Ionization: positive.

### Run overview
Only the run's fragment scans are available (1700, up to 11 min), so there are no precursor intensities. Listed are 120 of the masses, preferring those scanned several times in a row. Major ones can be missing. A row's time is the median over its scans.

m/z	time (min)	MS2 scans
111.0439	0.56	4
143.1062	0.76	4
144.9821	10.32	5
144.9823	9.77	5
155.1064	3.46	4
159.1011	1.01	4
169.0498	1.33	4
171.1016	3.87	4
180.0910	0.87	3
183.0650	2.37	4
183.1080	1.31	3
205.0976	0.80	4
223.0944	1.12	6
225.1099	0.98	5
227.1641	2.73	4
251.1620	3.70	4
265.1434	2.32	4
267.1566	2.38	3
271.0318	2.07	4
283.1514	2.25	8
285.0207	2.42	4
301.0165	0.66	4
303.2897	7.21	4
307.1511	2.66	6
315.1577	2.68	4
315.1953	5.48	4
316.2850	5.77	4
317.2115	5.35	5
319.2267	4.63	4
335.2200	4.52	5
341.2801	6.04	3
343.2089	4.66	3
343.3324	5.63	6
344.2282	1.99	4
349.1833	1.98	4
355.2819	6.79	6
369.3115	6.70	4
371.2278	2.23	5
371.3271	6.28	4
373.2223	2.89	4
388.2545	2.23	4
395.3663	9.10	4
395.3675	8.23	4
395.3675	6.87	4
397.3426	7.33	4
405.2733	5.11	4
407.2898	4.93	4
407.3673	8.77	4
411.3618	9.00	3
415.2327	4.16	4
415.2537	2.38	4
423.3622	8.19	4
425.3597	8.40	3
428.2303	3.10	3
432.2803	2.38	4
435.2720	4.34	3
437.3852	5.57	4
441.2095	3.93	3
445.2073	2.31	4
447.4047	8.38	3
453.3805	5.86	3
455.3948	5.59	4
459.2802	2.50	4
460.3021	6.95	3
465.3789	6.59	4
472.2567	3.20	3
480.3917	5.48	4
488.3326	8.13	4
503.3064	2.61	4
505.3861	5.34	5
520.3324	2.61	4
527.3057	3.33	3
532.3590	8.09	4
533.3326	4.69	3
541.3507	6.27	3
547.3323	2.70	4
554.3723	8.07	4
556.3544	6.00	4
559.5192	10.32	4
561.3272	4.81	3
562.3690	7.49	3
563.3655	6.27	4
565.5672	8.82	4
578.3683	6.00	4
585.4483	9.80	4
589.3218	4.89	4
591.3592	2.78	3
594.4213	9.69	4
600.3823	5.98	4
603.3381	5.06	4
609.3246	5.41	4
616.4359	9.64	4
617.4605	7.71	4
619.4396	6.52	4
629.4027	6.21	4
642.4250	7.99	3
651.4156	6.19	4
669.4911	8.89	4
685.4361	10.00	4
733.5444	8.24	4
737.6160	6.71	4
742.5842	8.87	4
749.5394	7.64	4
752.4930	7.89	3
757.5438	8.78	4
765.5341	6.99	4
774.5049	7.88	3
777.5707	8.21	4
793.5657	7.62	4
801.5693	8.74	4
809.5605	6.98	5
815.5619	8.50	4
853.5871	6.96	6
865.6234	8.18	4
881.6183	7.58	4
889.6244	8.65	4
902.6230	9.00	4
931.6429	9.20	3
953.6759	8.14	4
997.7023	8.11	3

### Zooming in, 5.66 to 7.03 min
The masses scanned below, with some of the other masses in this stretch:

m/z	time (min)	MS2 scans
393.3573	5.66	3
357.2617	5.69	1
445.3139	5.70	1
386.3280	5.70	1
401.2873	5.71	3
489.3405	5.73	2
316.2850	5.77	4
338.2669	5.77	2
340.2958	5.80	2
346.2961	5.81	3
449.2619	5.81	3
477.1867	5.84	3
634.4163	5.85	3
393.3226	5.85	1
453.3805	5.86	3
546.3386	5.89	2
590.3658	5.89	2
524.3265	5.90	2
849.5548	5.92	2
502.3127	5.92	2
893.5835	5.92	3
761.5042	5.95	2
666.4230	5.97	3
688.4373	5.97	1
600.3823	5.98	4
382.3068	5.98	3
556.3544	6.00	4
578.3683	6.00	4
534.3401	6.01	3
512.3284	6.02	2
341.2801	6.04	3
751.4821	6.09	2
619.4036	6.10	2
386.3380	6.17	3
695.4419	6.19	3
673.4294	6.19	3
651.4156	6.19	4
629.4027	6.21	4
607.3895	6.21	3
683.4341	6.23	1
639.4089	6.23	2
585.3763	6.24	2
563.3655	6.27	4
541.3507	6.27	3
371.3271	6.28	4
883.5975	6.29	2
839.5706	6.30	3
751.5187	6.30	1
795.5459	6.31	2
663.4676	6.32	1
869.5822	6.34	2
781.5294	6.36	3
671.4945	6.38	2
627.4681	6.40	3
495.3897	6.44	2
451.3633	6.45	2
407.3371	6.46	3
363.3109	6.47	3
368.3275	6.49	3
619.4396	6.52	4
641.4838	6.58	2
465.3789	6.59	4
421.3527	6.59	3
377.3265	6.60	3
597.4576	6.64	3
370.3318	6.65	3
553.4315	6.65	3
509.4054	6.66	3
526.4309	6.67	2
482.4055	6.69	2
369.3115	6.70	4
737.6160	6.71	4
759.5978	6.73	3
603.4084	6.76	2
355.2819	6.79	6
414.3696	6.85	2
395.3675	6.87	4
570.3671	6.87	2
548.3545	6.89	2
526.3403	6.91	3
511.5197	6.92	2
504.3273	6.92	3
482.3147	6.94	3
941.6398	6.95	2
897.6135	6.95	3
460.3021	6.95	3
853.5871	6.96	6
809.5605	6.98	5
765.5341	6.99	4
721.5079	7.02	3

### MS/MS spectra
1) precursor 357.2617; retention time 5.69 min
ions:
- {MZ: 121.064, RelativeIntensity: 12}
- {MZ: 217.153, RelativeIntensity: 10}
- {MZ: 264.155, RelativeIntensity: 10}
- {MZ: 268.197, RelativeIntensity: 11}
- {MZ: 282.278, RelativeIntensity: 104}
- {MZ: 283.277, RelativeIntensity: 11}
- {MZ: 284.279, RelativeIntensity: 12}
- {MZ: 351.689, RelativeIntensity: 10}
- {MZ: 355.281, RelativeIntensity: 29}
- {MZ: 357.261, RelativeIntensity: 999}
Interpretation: Composition C18H38NaO5+; not identified further. Another ion of the same compound would help confirm this.

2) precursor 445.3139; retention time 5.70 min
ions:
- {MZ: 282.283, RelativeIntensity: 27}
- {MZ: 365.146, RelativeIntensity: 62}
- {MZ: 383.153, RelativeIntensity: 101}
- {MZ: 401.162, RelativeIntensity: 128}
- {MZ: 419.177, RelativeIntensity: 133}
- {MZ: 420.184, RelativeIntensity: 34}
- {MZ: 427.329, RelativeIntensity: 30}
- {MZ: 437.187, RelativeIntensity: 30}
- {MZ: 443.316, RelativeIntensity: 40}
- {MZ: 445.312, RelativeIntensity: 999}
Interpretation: Ion formula probably C22H46NaO7+. Another ion of the same compound would help confirm this.

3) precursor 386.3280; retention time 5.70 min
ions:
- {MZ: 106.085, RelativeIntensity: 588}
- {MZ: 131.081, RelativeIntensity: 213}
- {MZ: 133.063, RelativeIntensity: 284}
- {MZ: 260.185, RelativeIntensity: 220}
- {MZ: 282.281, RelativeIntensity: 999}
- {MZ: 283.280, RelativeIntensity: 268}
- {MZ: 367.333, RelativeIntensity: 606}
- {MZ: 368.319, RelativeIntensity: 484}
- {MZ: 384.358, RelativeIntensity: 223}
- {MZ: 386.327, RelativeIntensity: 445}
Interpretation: Composition C22H44NO4+; not identified further. A better scan would help confirm this.

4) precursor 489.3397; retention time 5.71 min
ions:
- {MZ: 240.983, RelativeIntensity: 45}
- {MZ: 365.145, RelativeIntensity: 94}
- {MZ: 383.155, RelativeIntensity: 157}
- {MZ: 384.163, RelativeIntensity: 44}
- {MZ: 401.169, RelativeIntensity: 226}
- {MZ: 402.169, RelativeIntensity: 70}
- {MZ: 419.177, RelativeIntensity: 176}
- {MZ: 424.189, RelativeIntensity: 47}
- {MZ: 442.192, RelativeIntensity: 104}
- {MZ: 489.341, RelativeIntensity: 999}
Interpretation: Composition C24H50NaO8+; not identified further. Another ion of the same compound would help confirm this.

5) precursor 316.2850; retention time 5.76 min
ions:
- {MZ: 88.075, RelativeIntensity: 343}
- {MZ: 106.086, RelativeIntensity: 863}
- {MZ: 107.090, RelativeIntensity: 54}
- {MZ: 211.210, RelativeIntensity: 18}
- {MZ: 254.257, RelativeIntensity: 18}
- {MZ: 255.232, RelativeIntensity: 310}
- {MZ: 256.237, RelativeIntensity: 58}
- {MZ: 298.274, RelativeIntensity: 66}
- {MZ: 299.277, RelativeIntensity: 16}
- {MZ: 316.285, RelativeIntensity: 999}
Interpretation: Likely formula C18H37NO3 ([M+H]+, ion C18H38NO3+). A better scan would help confirm this. (p = 0.82).
Ranked candidates for C18H37NO3 [M+H]+: N,N-bis(2-hydroxyethyl)tetradecanamide, CCCCCCCCCCCCCC(=O)N(CCO)CCO: 17%; not listed: 83%
Peak formulas, by exact mass: 88.075: C4H10NO+; 106.086: C4H12NO2+; 255.232: C16H31O2+ loss of C2H7NO; 298.274: C18H36NO2+ loss of H2O; 316.285: precursor

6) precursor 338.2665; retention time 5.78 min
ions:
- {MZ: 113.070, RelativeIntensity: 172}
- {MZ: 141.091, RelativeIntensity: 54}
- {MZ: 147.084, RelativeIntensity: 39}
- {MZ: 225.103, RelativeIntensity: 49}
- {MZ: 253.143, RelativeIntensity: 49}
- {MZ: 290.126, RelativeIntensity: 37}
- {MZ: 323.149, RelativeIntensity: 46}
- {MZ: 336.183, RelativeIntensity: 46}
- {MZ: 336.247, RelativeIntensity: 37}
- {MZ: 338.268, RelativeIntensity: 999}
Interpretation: Comes out with scan 5, and together they fit one molecule, C18H37NO3, as [M+H]+ there and [M+Na]+ here. That would make the ion C18H37NNaO3+.

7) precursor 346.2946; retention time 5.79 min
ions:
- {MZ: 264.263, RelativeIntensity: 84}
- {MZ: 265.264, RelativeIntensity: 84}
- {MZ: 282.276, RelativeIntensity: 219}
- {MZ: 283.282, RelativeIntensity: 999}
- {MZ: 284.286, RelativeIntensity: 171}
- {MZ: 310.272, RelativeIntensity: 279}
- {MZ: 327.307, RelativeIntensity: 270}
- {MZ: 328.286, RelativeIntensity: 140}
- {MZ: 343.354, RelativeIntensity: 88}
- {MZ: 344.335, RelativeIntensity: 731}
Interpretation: Ion formula probably C19H40NO4+.

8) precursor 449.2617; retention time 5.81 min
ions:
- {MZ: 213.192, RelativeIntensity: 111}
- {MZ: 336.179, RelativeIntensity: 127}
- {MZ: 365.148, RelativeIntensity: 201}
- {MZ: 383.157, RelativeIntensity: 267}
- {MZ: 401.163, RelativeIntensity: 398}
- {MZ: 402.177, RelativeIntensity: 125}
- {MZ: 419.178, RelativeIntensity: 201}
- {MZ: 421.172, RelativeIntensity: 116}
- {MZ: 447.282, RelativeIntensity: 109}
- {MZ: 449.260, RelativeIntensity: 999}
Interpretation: Ion formula probably C22H38N2NaO6+. Another ion of the same compound would help confirm this. Much of the strong signal is not assigned to this ion.

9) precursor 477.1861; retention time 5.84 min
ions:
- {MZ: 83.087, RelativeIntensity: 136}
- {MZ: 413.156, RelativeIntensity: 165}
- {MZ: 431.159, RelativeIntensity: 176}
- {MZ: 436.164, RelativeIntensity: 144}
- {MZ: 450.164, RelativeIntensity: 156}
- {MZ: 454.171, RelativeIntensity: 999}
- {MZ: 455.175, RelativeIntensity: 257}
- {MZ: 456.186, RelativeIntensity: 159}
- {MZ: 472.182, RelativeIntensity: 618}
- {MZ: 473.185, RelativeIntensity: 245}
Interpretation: No confident match or formula.

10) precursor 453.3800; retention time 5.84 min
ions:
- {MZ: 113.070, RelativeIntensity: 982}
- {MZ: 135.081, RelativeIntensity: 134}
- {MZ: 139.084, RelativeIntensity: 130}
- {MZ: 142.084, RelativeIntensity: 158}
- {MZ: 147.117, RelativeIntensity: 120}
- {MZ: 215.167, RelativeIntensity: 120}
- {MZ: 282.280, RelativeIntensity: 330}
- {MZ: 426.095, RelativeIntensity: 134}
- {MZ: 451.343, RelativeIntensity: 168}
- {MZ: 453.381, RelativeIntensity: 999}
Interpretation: Low-mass fragments fit 135.081 C9H11O+, 113.070 C5H9N2O+.

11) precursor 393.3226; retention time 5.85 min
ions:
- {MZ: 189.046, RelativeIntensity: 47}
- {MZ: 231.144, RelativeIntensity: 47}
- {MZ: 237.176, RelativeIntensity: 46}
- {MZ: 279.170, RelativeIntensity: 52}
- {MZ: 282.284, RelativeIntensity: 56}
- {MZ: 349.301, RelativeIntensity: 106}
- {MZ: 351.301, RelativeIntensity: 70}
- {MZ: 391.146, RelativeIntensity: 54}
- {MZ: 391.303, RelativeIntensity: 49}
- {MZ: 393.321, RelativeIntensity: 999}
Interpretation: Unknown.

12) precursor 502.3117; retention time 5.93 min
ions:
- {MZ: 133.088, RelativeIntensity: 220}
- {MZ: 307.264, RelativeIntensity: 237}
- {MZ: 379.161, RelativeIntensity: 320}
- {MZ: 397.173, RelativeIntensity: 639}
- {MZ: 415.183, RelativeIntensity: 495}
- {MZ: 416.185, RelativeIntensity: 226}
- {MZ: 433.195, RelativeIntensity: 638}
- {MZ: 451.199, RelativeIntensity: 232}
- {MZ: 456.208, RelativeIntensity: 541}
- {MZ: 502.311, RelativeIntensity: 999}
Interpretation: Ion formula probably C27H45NNaO6+. A better scan would help confirm this. Much of the strong signal is not assigned to this ion.

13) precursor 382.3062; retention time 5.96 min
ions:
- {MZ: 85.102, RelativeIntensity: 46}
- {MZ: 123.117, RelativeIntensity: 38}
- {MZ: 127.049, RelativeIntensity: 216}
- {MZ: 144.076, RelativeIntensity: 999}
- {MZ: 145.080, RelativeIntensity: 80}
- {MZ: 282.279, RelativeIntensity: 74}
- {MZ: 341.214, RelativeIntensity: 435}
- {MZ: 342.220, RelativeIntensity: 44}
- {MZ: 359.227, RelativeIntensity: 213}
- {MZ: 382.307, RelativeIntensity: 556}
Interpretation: Ion formula probably C21H40N3O3+. A better scan would help confirm this. (p = 0.81).
Peak formulas, by exact mass: 127.049: C5H7N2O2+; 144.076: C5H10N3O2+; 282.279: C18H36NO+; 382.307: precursor

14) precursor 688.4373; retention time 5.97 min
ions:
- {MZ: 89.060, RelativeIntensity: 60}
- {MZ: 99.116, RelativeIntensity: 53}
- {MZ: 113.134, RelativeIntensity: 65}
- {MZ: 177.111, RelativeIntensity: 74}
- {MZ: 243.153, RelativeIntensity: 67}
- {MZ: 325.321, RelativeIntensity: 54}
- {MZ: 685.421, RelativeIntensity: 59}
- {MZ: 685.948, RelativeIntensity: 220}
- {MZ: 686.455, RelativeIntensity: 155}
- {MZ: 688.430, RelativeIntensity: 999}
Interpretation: Low-mass fragments fit 99.116 C7H15+.

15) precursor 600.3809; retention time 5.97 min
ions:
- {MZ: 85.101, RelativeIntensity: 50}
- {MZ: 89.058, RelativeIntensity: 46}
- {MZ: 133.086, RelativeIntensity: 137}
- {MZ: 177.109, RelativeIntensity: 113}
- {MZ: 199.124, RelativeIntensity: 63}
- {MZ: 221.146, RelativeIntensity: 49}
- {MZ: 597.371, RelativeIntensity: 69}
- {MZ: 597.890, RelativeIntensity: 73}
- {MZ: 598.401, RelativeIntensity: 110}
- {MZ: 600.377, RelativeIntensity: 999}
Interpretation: Low-mass fragments fit 133.086 C6H13O3+, 85.101 C6H13+. Often a marker: 133.086 (polyethylene glycol unit); isomers are possible.

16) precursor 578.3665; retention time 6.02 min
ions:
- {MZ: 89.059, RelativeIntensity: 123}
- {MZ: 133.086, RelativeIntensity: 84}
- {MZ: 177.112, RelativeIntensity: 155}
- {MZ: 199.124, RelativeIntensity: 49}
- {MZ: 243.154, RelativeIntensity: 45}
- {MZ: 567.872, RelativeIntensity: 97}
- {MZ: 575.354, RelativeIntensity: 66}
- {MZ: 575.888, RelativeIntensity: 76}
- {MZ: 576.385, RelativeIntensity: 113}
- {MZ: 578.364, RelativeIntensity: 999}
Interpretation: Low-mass fragments fit 133.086 C6H13O3+. Often a marker: 133.086 (polyethylene glycol unit); isomers are possible.

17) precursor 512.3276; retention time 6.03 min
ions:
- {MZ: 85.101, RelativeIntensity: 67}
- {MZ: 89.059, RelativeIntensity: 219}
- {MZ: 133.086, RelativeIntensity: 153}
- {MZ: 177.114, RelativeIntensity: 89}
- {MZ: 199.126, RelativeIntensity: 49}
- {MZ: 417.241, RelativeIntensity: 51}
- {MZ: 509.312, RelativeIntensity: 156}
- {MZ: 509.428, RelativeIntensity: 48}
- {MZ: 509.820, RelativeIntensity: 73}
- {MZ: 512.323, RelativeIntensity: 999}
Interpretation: Low-mass fragments fit 133.086 C6H13O3+, 89.059 C4H9O2+, 85.101 C6H13+. Often a marker: 133.086 (polyethylene glycol unit), 89.059 (polyethylene glycol unit); isomers are possible.

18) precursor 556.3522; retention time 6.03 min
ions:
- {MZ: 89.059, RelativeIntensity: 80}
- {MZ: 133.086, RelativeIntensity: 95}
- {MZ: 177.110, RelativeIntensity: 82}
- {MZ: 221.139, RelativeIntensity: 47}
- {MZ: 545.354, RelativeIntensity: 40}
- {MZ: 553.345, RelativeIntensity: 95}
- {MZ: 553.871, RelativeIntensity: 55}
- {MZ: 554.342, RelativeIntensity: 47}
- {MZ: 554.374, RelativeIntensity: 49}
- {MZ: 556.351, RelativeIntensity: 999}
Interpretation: Low-mass fragments fit 133.086 C6H13O3+, 89.059 C4H9O2+. Often a marker: 133.086 (polyethylene glycol unit), 89.059 (polyethylene glycol unit); isomers are possible.

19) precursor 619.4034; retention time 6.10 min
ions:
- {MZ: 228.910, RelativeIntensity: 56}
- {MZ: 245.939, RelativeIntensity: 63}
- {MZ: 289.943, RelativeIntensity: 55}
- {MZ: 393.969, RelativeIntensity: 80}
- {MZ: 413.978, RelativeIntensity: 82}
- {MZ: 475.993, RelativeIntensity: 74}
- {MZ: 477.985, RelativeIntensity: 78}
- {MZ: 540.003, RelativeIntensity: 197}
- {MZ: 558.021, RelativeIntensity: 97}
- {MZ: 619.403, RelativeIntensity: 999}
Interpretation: Ion formula probably C30H60NaO11+. A better scan would help confirm this.

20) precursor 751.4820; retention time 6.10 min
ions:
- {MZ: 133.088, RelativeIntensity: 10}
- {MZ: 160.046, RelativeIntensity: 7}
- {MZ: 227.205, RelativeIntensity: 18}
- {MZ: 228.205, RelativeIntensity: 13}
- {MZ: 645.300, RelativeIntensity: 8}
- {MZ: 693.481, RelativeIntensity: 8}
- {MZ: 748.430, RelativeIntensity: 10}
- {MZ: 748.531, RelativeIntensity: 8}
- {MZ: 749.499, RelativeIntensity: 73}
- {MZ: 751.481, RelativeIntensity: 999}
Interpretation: Ion formula probably C36H72NaO14+. A better scan would help confirm this.

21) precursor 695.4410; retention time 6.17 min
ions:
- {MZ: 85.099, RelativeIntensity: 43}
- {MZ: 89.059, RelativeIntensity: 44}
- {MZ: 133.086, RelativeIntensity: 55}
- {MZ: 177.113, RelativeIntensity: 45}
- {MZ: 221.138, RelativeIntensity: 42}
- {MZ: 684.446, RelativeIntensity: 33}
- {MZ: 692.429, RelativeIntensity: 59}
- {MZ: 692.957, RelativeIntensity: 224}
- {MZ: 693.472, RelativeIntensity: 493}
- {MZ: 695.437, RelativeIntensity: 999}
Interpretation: Low-mass fragments fit 133.086 C6H13O3+, 89.059 C4H9O2+.

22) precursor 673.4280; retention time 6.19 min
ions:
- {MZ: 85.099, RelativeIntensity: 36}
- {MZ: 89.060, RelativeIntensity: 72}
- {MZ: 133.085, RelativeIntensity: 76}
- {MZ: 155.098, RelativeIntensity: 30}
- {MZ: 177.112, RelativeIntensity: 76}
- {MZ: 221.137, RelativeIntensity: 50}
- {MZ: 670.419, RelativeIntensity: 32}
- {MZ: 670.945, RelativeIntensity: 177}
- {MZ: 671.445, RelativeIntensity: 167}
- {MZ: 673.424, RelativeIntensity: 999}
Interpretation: Low-mass fragments fit 89.060 C4H9O2+. Often a marker: 89.060 (polyethylene glycol unit); isomers are possible.

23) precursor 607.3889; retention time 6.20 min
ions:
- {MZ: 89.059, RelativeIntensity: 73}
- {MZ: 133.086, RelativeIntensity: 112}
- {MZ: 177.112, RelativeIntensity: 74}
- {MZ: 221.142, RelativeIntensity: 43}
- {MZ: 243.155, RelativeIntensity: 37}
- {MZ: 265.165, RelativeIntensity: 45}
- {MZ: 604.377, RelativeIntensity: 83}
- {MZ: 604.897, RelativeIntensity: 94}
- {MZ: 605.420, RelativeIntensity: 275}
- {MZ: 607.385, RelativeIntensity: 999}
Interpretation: Low-mass fragments fit 133.086 C6H13O3+, 89.059 C4H9O2+. Often a marker: 133.086 (polyethylene glycol unit), 89.059 (polyethylene glycol unit); isomers are possible.

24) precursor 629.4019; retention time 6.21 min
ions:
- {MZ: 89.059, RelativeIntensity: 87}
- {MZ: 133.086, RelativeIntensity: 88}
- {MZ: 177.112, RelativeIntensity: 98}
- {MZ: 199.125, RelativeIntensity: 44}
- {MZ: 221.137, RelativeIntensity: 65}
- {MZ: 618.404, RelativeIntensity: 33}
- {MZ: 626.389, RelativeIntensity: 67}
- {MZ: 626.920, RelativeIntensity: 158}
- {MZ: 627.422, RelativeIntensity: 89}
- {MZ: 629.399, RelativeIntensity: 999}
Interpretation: Low-mass fragments fit 133.086 C6H13O3+, 89.059 C4H9O2+. Often a marker: 133.086 (polyethylene glycol unit), 89.059 (polyethylene glycol unit); isomers are possible.

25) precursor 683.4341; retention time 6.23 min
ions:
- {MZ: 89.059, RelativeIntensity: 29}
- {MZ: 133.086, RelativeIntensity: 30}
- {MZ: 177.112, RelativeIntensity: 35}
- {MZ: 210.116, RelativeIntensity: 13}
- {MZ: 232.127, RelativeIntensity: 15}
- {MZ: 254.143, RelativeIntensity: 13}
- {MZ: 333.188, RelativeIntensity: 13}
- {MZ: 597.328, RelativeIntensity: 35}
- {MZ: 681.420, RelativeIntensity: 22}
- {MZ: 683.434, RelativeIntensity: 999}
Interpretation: Ion formula probably C37H63O11+. A better scan would help confirm this.

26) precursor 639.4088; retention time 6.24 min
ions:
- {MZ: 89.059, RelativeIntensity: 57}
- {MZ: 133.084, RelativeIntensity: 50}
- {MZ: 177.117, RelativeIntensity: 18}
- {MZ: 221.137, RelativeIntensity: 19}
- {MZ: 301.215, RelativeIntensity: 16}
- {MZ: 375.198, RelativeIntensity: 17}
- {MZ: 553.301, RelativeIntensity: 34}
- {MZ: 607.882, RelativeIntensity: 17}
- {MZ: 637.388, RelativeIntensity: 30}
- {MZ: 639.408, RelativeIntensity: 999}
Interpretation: Ion formula probably C35H59O10+. A better scan would help confirm this.

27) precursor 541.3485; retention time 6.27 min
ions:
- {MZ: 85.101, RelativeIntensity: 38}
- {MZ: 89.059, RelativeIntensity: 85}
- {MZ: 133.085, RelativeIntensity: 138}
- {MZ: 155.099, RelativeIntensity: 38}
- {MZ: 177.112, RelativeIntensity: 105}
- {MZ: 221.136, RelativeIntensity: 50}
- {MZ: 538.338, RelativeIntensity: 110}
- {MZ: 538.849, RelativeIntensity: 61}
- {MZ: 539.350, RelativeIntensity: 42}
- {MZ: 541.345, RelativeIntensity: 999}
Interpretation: Low-mass fragments fit 89.059 C4H9O2+, 85.101 C6H13+. Often a marker: 89.059 (polyethylene glycol unit); isomers are possible.

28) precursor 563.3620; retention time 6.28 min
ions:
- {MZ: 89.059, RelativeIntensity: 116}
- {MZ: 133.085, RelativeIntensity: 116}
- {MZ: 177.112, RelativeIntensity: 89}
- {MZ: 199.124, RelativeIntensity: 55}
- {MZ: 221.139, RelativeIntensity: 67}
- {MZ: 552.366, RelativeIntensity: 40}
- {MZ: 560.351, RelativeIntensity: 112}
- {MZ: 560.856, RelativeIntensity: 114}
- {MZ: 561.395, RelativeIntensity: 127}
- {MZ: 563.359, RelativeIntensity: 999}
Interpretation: Unassigned.

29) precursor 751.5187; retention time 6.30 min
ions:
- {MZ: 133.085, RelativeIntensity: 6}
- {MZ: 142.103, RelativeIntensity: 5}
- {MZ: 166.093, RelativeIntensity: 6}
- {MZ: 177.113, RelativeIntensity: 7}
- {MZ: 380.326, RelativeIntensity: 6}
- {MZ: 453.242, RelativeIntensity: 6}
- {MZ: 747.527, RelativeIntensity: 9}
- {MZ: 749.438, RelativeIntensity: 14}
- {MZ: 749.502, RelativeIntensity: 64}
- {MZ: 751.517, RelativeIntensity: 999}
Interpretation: Ion formula probably C43H77O6P2+. A better scan would help confirm this.

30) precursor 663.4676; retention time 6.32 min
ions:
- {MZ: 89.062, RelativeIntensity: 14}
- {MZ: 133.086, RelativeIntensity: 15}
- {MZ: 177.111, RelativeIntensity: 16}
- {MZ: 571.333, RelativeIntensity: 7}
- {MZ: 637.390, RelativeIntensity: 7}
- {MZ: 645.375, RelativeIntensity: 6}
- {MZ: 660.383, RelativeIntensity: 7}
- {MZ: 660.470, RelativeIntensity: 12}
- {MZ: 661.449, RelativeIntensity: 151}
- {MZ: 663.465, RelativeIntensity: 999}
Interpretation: Ion formula probably C33H68NaO11+. Another ion of the same compound would help confirm this.

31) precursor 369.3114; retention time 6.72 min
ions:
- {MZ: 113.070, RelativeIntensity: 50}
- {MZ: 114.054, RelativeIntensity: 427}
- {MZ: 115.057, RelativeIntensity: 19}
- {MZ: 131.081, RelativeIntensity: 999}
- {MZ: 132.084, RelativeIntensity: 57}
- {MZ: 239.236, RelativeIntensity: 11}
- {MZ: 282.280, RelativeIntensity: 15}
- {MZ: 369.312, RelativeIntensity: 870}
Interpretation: Ion formula probably C21H41N2O3+. (p = 0.79).
Peak formulas, by exact mass: 113.070: C5H9N2O+; 114.054: C5H8NO2+; 131.081: C5H11N2O2+; 369.312: precursor

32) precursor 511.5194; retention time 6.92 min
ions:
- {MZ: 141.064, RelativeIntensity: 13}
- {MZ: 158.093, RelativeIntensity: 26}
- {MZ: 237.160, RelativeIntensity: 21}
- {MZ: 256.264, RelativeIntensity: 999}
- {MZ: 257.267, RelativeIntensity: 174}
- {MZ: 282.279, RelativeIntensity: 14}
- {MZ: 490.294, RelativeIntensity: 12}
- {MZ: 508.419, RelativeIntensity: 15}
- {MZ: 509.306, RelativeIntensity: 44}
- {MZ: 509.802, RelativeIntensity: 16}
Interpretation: Possibly a dimer of the ion at 256.264. Ranked ion formulas (unconfirmed): C32H67N2O2+, score 0.65. Top candidate: [M+H]+ of C32H66N2O2.

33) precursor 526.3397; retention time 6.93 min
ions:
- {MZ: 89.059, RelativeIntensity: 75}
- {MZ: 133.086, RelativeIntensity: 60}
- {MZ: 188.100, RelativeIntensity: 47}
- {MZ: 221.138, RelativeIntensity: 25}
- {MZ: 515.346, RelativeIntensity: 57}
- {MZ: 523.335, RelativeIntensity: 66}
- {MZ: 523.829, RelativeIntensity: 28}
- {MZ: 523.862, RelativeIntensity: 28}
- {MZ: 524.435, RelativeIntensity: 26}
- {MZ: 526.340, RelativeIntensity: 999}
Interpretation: Low-mass fragments fit 133.086 C6H13O3+. Often a marker: 133.086 (polyethylene glycol unit); isomers are possible.

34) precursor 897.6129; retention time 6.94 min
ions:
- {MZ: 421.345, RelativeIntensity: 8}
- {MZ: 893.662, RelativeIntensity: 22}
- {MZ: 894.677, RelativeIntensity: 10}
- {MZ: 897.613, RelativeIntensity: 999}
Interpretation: Ion formula probably C44H90NaO16+. Another ion of the same compound would help confirm this.

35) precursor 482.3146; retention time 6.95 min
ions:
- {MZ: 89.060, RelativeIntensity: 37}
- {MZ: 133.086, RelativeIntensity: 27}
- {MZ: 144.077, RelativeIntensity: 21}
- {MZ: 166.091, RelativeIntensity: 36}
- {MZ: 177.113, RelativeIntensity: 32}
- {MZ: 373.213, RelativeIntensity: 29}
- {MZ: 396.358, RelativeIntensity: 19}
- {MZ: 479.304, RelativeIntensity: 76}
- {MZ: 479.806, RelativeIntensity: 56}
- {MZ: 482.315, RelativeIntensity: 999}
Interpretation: Low-mass fragments fit 133.086 C6H13O3+, 89.060 C4H9O2+. Often a marker: 133.086 (polyethylene glycol unit), 89.060 (polyethylene glycol unit); isomers are possible.

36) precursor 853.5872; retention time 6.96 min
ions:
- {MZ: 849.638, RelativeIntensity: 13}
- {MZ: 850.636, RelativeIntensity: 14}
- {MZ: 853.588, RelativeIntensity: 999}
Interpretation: Ion formula probably C42H86NaO15+. Another ion of the same compound would help confirm this.

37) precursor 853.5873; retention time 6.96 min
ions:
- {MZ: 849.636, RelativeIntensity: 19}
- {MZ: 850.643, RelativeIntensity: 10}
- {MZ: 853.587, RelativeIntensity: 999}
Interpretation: Ion formula probably C42H86NaO15+. Another ion of the same compound would help confirm this.

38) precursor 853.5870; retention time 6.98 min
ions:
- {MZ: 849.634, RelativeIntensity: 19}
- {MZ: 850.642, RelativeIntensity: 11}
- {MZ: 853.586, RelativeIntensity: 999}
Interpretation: Ion formula probably C42H86NaO15+. Another ion of the same compound would help confirm this.

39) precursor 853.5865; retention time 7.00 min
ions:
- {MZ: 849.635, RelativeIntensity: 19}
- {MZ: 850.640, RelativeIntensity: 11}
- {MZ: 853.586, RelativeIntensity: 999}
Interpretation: Ion formula probably C42H86NaO15+. Another ion of the same compound would help confirm this.

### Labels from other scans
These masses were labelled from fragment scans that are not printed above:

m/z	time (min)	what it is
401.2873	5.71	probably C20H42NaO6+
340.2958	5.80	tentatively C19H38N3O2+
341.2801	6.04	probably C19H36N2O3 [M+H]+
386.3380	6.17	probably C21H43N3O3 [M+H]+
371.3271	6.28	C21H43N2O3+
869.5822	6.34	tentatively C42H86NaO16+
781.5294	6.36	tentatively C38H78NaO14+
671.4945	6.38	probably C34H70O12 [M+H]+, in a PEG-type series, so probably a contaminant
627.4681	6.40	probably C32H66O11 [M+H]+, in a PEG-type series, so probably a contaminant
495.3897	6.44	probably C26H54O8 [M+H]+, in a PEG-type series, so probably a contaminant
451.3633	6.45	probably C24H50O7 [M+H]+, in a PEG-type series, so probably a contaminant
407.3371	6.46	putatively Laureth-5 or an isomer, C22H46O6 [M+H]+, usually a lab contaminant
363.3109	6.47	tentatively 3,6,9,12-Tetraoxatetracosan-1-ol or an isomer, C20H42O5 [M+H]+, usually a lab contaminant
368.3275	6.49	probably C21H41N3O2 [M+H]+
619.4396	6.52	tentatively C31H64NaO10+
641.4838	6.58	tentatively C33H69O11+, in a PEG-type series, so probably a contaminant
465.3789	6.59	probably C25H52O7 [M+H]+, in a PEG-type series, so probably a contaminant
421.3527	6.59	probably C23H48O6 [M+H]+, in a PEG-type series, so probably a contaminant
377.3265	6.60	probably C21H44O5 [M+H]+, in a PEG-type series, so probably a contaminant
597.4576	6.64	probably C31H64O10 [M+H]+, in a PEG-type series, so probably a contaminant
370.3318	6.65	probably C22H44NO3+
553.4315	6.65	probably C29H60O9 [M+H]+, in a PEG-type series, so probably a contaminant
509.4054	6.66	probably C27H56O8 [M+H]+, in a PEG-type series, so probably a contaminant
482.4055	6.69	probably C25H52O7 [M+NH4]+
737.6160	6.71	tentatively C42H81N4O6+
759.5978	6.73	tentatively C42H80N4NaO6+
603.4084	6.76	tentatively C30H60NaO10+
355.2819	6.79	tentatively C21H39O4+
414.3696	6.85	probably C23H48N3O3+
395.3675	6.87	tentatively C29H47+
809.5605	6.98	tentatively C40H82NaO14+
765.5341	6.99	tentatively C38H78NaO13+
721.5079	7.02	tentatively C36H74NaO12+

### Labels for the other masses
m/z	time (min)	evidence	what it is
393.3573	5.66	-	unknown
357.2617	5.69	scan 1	probably C18H38NaO5+
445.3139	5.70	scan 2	tentatively C22H46NaO7+
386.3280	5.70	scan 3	probably C22H44NO4+
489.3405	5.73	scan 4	probably C24H50NaO8+
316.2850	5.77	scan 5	probably C18H37NO3 [M+H]+
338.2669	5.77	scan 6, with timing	probably [M+Na]+ of the molecule that gives 316.2850 (C18H37NO3)
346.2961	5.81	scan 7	tentatively C19H40NO4+
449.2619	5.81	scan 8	tentatively C22H38N2NaO6+ (the spectrum may be mixed)
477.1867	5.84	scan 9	unknown
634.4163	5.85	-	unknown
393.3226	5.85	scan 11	unknown
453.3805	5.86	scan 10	unknown
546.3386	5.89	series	likely a PEG-type polymer or detergent, in a series 44.026 Da apart in neutral mass
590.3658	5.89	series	likely a PEG-type polymer or detergent, in a series 44.026 Da apart in neutral mass
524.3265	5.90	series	likely a PEG-type polymer or detergent, in a series 44.026 Da apart in neutral mass
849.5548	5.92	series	likely a PEG-type polymer or detergent, in a series 44.026 Da apart in neutral mass
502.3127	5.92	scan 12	tentatively C27H45NNaO6+ (the spectrum may be mixed), in a PEG-type series, so probably a contaminant
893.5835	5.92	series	likely a PEG-type polymer or detergent, in a series 44.026 Da apart in neutral mass
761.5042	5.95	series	likely a PEG-type polymer or detergent, in a series 44.026 Da apart in neutral mass
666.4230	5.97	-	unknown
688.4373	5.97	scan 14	unknown
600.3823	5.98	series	likely a PEG-type polymer or detergent, in a series 44.026 Da apart in neutral mass
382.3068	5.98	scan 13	tentatively C21H40N3O3+
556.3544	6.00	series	likely a PEG-type polymer or detergent, in a series 44.026 Da apart in neutral mass
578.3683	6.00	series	likely a PEG-type polymer or detergent, in a series 44.026 Da apart in neutral mass
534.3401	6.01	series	likely a PEG-type polymer or detergent, in a series 44.026 Da apart in neutral mass
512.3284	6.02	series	likely a PEG-type polymer or detergent, in a series 44.026 Da apart in neutral mass
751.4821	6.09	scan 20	tentatively C36H72NaO14+
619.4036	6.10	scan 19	tentatively C30H60NaO11+
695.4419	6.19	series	likely a PEG-type polymer or detergent, in a series 44.026 Da apart in neutral mass
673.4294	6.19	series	likely a PEG-type polymer or detergent, in a series 44.026 Da apart in neutral mass
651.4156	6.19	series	likely a PEG-type polymer or detergent, in a series 44.026 Da apart in neutral mass
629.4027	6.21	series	likely a PEG-type polymer or detergent, in a series 44.026 Da apart in neutral mass
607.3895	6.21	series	likely a PEG-type polymer or detergent, in a series 44.026 Da apart in neutral mass
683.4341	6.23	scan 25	tentatively C37H63O11+
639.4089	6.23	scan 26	tentatively C35H59O10+
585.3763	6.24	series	likely a PEG-type polymer or detergent, in a series 44.026 Da apart in neutral mass
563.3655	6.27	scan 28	unknown
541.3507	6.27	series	likely a PEG-type polymer or detergent, in a series 44.026 Da apart in neutral mass
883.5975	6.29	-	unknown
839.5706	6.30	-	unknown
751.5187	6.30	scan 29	tentatively C43H77O6P2+
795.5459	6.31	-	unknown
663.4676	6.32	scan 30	tentatively C33H68NaO11+
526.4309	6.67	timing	probably [M+NH4]+ of the molecule that gives 509.4054 (C27H56O8), in a PEG-type series, so probably a contaminant
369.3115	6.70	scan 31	tentatively C21H41N2O3+
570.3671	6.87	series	likely a PEG-type polymer or detergent, in a series 44.026 Da apart in neutral mass
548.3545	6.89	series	likely a PEG-type polymer or detergent, in a series 44.026 Da apart in neutral mass
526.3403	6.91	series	likely a PEG-type polymer or detergent, in a series 44.026 Da apart in neutral mass
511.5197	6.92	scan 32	unknown
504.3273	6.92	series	likely a PEG-type polymer or detergent, in a series 44.026 Da apart in neutral mass
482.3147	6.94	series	likely a PEG-type polymer or detergent, in a series 44.026 Da apart in neutral mass
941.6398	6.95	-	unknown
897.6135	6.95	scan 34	tentatively C44H90NaO16+
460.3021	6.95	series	likely a PEG-type polymer or detergent, in a series 44.026 Da apart in neutral mass
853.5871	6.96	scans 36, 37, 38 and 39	tentatively C42H86NaO15+

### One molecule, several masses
- At 5.77 min, 2 masses probably come from one molecule, C18H37NO3: 316.2850 [M+H]+ and 338.2669 [M+Na]+.
- At 6.66 min, 2 masses probably come from one molecule, C27H56O8, in a PEG-type series, so probably a contaminant: 509.4054 [M+H]+ and 526.4309 [M+NH4]+.